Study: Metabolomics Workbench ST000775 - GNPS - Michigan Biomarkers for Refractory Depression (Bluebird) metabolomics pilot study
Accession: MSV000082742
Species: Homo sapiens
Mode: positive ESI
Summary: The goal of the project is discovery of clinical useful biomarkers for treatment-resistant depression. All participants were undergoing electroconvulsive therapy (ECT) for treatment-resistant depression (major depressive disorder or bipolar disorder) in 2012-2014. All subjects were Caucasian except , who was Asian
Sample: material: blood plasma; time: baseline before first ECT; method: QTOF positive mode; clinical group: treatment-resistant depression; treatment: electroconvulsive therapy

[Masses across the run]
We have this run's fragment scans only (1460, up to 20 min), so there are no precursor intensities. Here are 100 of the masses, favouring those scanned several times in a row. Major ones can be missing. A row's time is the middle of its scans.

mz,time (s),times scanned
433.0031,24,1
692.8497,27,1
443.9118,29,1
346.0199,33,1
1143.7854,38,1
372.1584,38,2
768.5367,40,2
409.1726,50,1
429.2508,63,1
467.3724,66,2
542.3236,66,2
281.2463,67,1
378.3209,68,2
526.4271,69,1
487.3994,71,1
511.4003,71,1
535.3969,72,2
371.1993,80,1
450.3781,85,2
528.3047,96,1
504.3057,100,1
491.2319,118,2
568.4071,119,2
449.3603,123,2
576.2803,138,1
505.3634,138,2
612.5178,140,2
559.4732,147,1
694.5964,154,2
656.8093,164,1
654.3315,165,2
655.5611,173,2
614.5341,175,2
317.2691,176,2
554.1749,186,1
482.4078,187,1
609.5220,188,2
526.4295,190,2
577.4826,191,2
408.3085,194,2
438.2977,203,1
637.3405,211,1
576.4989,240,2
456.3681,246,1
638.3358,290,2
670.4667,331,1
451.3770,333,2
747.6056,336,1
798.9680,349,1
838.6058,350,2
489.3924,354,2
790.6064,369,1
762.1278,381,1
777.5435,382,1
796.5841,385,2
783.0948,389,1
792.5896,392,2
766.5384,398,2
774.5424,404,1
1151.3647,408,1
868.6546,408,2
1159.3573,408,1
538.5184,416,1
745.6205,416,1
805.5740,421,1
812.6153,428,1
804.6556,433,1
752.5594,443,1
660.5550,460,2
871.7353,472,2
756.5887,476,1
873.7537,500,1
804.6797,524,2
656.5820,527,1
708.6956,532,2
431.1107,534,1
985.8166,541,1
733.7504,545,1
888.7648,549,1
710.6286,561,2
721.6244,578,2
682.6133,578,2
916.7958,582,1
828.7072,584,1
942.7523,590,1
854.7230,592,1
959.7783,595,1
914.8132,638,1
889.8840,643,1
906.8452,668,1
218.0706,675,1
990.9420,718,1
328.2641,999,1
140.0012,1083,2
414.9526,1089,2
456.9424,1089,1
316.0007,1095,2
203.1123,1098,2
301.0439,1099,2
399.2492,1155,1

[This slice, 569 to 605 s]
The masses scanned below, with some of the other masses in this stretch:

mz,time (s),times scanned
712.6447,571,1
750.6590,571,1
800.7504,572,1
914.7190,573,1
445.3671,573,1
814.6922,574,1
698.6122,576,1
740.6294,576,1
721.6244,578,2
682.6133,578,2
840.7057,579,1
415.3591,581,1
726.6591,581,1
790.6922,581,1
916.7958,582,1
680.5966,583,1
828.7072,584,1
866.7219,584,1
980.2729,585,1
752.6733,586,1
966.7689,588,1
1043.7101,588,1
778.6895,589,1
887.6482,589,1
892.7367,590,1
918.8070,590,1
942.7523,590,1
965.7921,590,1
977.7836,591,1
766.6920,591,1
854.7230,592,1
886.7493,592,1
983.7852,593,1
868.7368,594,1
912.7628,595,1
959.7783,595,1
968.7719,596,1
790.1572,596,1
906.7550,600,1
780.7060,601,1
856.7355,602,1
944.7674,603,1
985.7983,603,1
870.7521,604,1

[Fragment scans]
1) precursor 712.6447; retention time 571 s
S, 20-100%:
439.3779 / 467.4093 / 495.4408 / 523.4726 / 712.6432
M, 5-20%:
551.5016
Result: [M+NH4]+ of TG 40:0, C43H82O6 (rule-based lipid annotation). Sum composition; the individual chains are not resolved.
Peaks: m/z 712.6432 precursor; m/z 551.5016 C35H67O4+; m/z 523.4726 C33H63O4+; m/z 495.4408 C31H59O4+; m/z 467.4093 C29H55O4+; m/z 439.3779 C27H51O4+

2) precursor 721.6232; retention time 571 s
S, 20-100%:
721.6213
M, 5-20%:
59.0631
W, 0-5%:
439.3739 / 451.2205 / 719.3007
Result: Best ion formula, uncertain: C47H81N2O3+. This ion alone may not settle the call.

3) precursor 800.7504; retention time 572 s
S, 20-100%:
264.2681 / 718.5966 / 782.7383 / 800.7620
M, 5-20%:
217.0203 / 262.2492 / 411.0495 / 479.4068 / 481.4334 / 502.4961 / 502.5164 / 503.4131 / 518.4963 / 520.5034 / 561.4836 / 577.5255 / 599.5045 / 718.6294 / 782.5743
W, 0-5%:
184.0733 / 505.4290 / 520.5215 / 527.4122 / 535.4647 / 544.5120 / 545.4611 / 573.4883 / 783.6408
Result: Likely the lipid Cer 52:4;O3 (C52H97NO4, [M+H]+). This scan alone may not settle the call. Estimated probability 0.71.
Peaks: m/z 782.7383 C52H96NO3+; m/z 573.4883 C37H65O4+; m/z 545.4611 C35H61O4+; m/z 544.5120 C36H66NO2+; m/z 518.4963 C34H64NO2+; m/z 505.4290 C32H57O4+; m/z 503.4131 C32H55O4+; m/z 502.4961 C34H64NO+; m/z 264.2681 C18H34N+

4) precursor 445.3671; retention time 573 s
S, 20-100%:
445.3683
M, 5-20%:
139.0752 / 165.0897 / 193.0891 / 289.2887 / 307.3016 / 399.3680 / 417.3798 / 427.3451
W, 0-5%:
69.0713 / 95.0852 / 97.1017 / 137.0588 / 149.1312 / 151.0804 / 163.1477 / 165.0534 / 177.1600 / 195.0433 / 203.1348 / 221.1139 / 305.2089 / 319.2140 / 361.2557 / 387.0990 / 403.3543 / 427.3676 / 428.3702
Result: Composition C29H49O3+; not identified further. This scan alone may not settle the call.

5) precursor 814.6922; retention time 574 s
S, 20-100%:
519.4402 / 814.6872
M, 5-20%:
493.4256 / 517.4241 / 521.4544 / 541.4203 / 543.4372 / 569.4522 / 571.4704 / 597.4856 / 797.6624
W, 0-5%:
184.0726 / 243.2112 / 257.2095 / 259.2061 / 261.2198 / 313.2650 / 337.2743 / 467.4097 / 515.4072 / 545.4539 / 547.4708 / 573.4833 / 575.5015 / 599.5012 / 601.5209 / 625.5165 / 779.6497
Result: triacylglycerol; TG 48:5; C51H88O6; [M+NH4]+. Sum composition; the individual chains are not resolved.
Peaks: m/z 814.6872 precursor; m/z 797.6624 C51H89O6+; m/z 625.5165 C41H69O4+; m/z 601.5209 C39H69O4+; m/z 599.5012 C39H67O4+; m/z 597.4856 C39H65O4+; m/z 575.5015 C37H67O4+; m/z 571.4704 C37H63O4+; m/z 547.4708 C35H63O4+; m/z 545.4539 C35H61O4+; m/z 521.4544 C33H61O4+; m/z 519.4402 C33H59O4+; m/z 517.4241 C33H57O4+; m/z 515.4072 C33H55O4+; m/z 493.4256 C31H57O4+; m/z 467.4097 C29H55O4+; m/z 337.2743 C21H37O3+; m/z 259.2061 C18H27O+; m/z 243.2112 C18H27+

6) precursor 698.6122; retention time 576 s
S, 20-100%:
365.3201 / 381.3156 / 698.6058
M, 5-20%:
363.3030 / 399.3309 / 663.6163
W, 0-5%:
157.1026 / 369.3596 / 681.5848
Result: Ion C45H80NO4+, likely [M+NH4]+ of C45H76O4; structure open. Estimated probability 0.74. Likely class: Steroids and steroid derivatives.
Peaks: m/z 698.6058 precursor; m/z 681.5848 C45H77O4+; m/z 381.3156 C27H41O+; m/z 365.3201 C27H41+; m/z 363.3030 C27H39+; m/z 157.1026 C12H13+
Ranked candidates for C45H76O4 [M+NH4]+: CCCCCCCCC=CCCCCCCCC(=O)OC1CCC2(C)C3CCC4(C)C(C(C)CCCC(C)C)CCC4C34C=CC2(C1)OO4 (in silico): 14%; CCCCCC=CCC=CCCCCCCCC(=O)OC1CCC2(C)C(=CC(OO)C3C2CCC2(C)C(C(C)CCCC(C)C)CCC32)C1: 6%; none of these: 80%

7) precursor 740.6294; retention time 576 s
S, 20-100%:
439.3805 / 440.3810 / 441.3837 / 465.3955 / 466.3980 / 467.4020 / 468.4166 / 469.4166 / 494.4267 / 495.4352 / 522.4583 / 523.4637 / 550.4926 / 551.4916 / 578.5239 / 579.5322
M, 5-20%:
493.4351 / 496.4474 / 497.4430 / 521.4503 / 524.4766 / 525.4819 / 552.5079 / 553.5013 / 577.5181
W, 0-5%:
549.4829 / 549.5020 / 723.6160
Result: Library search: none. Candidate ion formulas, none certain: C44H87NO5P+, score 0.11.

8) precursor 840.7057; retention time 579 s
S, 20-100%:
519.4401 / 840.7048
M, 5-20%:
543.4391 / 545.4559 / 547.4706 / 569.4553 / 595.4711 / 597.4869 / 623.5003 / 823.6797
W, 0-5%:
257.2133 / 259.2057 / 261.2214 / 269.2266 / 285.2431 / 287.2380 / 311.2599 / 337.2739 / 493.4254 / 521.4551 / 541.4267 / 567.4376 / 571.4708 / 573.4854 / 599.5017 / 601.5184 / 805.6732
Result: Lipid: TG 50:6 (C53H90O6, [M+NH4]+). Only the total of carbons and double bonds is known.
Peaks: m/z 840.7048 precursor; m/z 823.6797 C53H91O6+; m/z 805.6732 C53H89O5+; m/z 601.5184 C39H69O4+; m/z 599.5017 C39H67O4+; m/z 597.4869 C39H65O4+; m/z 595.4711 C39H63O4+; m/z 573.4854 C37H65O4+; m/z 571.4708 C37H63O4+; m/z 569.4553 C37H61O4+; m/z 547.4706 C35H63O4+; m/z 545.4559 C35H61O4+; m/z 543.4391 C35H59O4+; m/z 541.4267 C35H57O4+; m/z 521.4551 C33H61O4+; m/z 519.4401 C33H59O4+; m/z 493.4254 C31H57O4+; m/z 337.2739 C21H37O3+; m/z 311.2599 C19H35O3+; m/z 287.2380 C20H31O+; m/z 285.2431 C17H33O3+; m/z 269.2266 C20H29+; m/z 261.2214 C18H29O+; m/z 259.2057 C18H27O+; m/z 257.2133 C15H29O3+

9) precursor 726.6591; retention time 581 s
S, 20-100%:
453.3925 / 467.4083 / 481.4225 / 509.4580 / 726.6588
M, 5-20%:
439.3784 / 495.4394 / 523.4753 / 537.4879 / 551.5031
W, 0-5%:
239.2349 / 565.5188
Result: Lipid: TG 41:0 (C44H84O6, [M+NH4]+). Sum composition; the individual chains are not resolved.
Peaks: m/z 726.6588 precursor; m/z 565.5188 C36H69O4+; m/z 551.5031 C35H67O4+; m/z 537.4879 C34H65O4+; m/z 523.4753 C33H63O4+; m/z 509.4580 C32H61O4+; m/z 495.4394 C31H59O4+; m/z 467.4083 C29H55O4+; m/z 453.3925 C28H53O4+; m/z 439.3784 C27H51O4+

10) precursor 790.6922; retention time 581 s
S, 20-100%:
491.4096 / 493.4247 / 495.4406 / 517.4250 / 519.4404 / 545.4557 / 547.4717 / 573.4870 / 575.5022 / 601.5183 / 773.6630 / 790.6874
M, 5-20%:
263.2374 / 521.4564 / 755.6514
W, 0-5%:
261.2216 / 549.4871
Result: Lipid: TG 46:3 (C49H88O6, [M+NH4]+).
Peaks: m/z 790.6874 precursor; m/z 773.6630 C49H89O6+; m/z 755.6514 C49H87O5+; m/z 601.5183 C39H69O4+; m/z 575.5022 C37H67O4+; m/z 573.4870 C37H65O4+; m/z 549.4871 C35H65O4+; m/z 547.4717 C35H63O4+; m/z 545.4557 C35H61O4+; m/z 521.4564 C33H61O4+; m/z 519.4404 C33H59O4+; m/z 517.4250 C33H57O4+; m/z 495.4406 C31H59O4+; m/z 493.4247 C31H57O4+; m/z 491.4096 C31H55O4+; m/z 263.2374 C18H31O+; m/z 261.2216 C18H29O+

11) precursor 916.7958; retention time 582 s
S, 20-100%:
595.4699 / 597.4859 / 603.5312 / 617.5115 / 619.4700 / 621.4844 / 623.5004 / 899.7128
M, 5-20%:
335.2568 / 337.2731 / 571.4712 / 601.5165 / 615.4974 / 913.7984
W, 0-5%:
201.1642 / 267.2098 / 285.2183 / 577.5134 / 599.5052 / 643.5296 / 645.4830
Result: Composition C57H106NO7+; not identified further. This scan alone may not settle the call.

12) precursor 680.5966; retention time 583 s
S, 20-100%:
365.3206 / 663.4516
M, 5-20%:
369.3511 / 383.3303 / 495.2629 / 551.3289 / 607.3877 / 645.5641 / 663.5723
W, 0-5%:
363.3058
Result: Best ion formula, uncertain: C45H78NO3+. Estimated probability 0.53.
Peaks: m/z 663.5723 C45H75O3+; m/z 645.5641 C45H73O2+; m/z 383.3303 C27H43O+; m/z 369.3511 C27H45+; m/z 365.3206 C27H41+; m/z 363.3058 C27H39+

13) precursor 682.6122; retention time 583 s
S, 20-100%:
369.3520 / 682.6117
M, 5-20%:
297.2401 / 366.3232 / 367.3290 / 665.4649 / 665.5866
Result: [M+NH4]+ of CE 18:2;O, C45H76O3. Estimated probability 0.97.
Peaks: m/z 682.6117 precursor; m/z 665.5866 C45H77O3+; m/z 369.3520 C27H45+

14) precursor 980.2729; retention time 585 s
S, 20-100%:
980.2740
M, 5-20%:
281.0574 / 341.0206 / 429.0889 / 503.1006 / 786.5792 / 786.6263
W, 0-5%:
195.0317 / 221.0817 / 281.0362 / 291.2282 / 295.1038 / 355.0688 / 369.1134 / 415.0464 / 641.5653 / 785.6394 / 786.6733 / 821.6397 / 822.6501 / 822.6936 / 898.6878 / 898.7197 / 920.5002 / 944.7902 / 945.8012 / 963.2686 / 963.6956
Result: Likely siloxane background ion. This scan alone may not settle the call. Estimated probability 0.93.

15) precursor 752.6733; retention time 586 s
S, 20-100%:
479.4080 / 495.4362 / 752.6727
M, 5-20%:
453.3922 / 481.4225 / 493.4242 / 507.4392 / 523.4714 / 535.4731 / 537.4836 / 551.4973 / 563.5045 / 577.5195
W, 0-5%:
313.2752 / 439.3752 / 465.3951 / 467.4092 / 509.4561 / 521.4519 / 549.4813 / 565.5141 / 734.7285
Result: Lipid: TG 43:1 (C46H86O6, [M+NH4]+).
Peaks: m/z 752.6727 precursor; m/z 577.5195 C37H69O4+; m/z 563.5045 C36H67O4+; m/z 535.4731 C34H63O4+; m/z 523.4714 C33H63O4+; m/z 509.4561 C32H61O4+; m/z 507.4392 C32H59O4+; m/z 493.4242 C31H57O4+; m/z 479.4080 C30H55O4+; m/z 467.4092 C29H55O4+; m/z 465.3951 C29H53O4+; m/z 453.3922 C28H53O4+; m/z 313.2752 C19H37O3+

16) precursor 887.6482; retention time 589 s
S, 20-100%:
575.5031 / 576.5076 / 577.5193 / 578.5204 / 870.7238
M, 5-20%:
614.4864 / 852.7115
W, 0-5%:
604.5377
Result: Best ion formula, uncertain: C55H92KO6+.
Peaks: m/z 578.5204 C39H71K+•; m/z 577.5193 C37H69O4+; m/z 576.5076 C39H69K+•; m/z 575.5031 C37H67O4+

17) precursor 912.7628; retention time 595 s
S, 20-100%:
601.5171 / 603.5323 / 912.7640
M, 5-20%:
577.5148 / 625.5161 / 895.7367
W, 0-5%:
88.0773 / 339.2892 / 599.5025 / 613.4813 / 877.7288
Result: Best ion formula, uncertain: C57H102NO7+.
Peaks: m/z 912.7640 precursor; m/z 895.7367 C57H99O7+; m/z 877.7288 C57H97O6+; m/z 625.5161 C41H69O4+; m/z 613.4813 C39H65O5+; m/z 603.5323 C39H71O4+; m/z 601.5171 C39H69O4+; m/z 599.5025 C39H67O4+; m/z 339.2892 C21H39O3+

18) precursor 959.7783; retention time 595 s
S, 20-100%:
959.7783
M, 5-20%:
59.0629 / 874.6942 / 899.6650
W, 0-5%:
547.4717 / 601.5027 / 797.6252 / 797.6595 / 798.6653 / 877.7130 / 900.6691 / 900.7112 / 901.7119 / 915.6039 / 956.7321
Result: Best ion formula, uncertain: C61H103N2O6+. This ion alone may not settle the call.

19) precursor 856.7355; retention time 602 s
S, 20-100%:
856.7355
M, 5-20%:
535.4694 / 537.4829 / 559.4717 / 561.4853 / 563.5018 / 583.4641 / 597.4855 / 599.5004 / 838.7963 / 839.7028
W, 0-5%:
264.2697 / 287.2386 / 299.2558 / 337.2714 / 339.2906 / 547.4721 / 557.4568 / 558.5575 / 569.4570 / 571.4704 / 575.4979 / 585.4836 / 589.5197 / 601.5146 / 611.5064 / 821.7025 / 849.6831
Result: Composition C54H98NO6+; not identified further.

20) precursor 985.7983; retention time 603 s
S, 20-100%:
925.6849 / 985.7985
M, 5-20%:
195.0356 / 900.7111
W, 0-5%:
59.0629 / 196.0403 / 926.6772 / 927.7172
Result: Composition C63H105N2O6+; not identified further. This ion alone may not settle the call.

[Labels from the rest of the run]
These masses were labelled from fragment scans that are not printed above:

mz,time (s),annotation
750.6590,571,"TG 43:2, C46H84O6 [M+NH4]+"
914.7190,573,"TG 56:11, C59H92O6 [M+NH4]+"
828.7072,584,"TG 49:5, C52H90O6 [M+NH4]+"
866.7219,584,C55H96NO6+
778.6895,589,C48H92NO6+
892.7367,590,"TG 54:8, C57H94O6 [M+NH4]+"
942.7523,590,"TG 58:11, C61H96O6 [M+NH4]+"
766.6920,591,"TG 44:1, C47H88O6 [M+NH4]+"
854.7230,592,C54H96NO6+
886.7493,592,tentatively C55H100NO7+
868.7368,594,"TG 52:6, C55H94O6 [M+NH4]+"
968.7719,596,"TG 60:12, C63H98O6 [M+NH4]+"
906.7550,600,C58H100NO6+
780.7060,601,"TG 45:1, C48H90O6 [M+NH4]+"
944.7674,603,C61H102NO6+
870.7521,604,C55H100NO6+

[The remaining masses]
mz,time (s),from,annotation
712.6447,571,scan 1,"TG 40:0, C43H82O6 [M+NH4]+"
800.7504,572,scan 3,"likely Cer 52:4;O3, C52H97NO4 [M+H]+"
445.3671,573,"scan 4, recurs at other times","probably C29H49O3+ (perhaps background, or a peak's tail)"
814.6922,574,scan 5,"TG 48:5, C51H88O6 [M+NH4]+"
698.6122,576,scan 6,probably C45H76O4 [M+NH4]+
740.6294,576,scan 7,unknown
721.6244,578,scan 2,tentatively C47H81N2O3+
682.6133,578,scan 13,"CE 18:2;O, C45H76O3 [M+NH4]+"
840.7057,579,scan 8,"TG 50:6, C53H90O6 [M+NH4]+"
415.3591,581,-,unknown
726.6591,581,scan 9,"TG 41:0, C44H84O6 [M+NH4]+"
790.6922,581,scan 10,"TG 46:3, C49H88O6 [M+NH4]+"
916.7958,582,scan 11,probably C57H106NO7+
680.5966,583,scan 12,tentatively C45H78NO3+
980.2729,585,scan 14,probably a siloxane background ion
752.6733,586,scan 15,"TG 43:1, C46H86O6 [M+NH4]+"
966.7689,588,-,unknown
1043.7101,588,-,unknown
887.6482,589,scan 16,tentatively C55H92KO6+
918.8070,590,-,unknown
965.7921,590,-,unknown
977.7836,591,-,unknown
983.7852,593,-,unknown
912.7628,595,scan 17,tentatively C57H102NO7+
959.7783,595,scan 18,tentatively C61H103N2O6+
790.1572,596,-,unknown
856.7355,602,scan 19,probably C54H98NO6+
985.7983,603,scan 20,probably C63H105N2O6+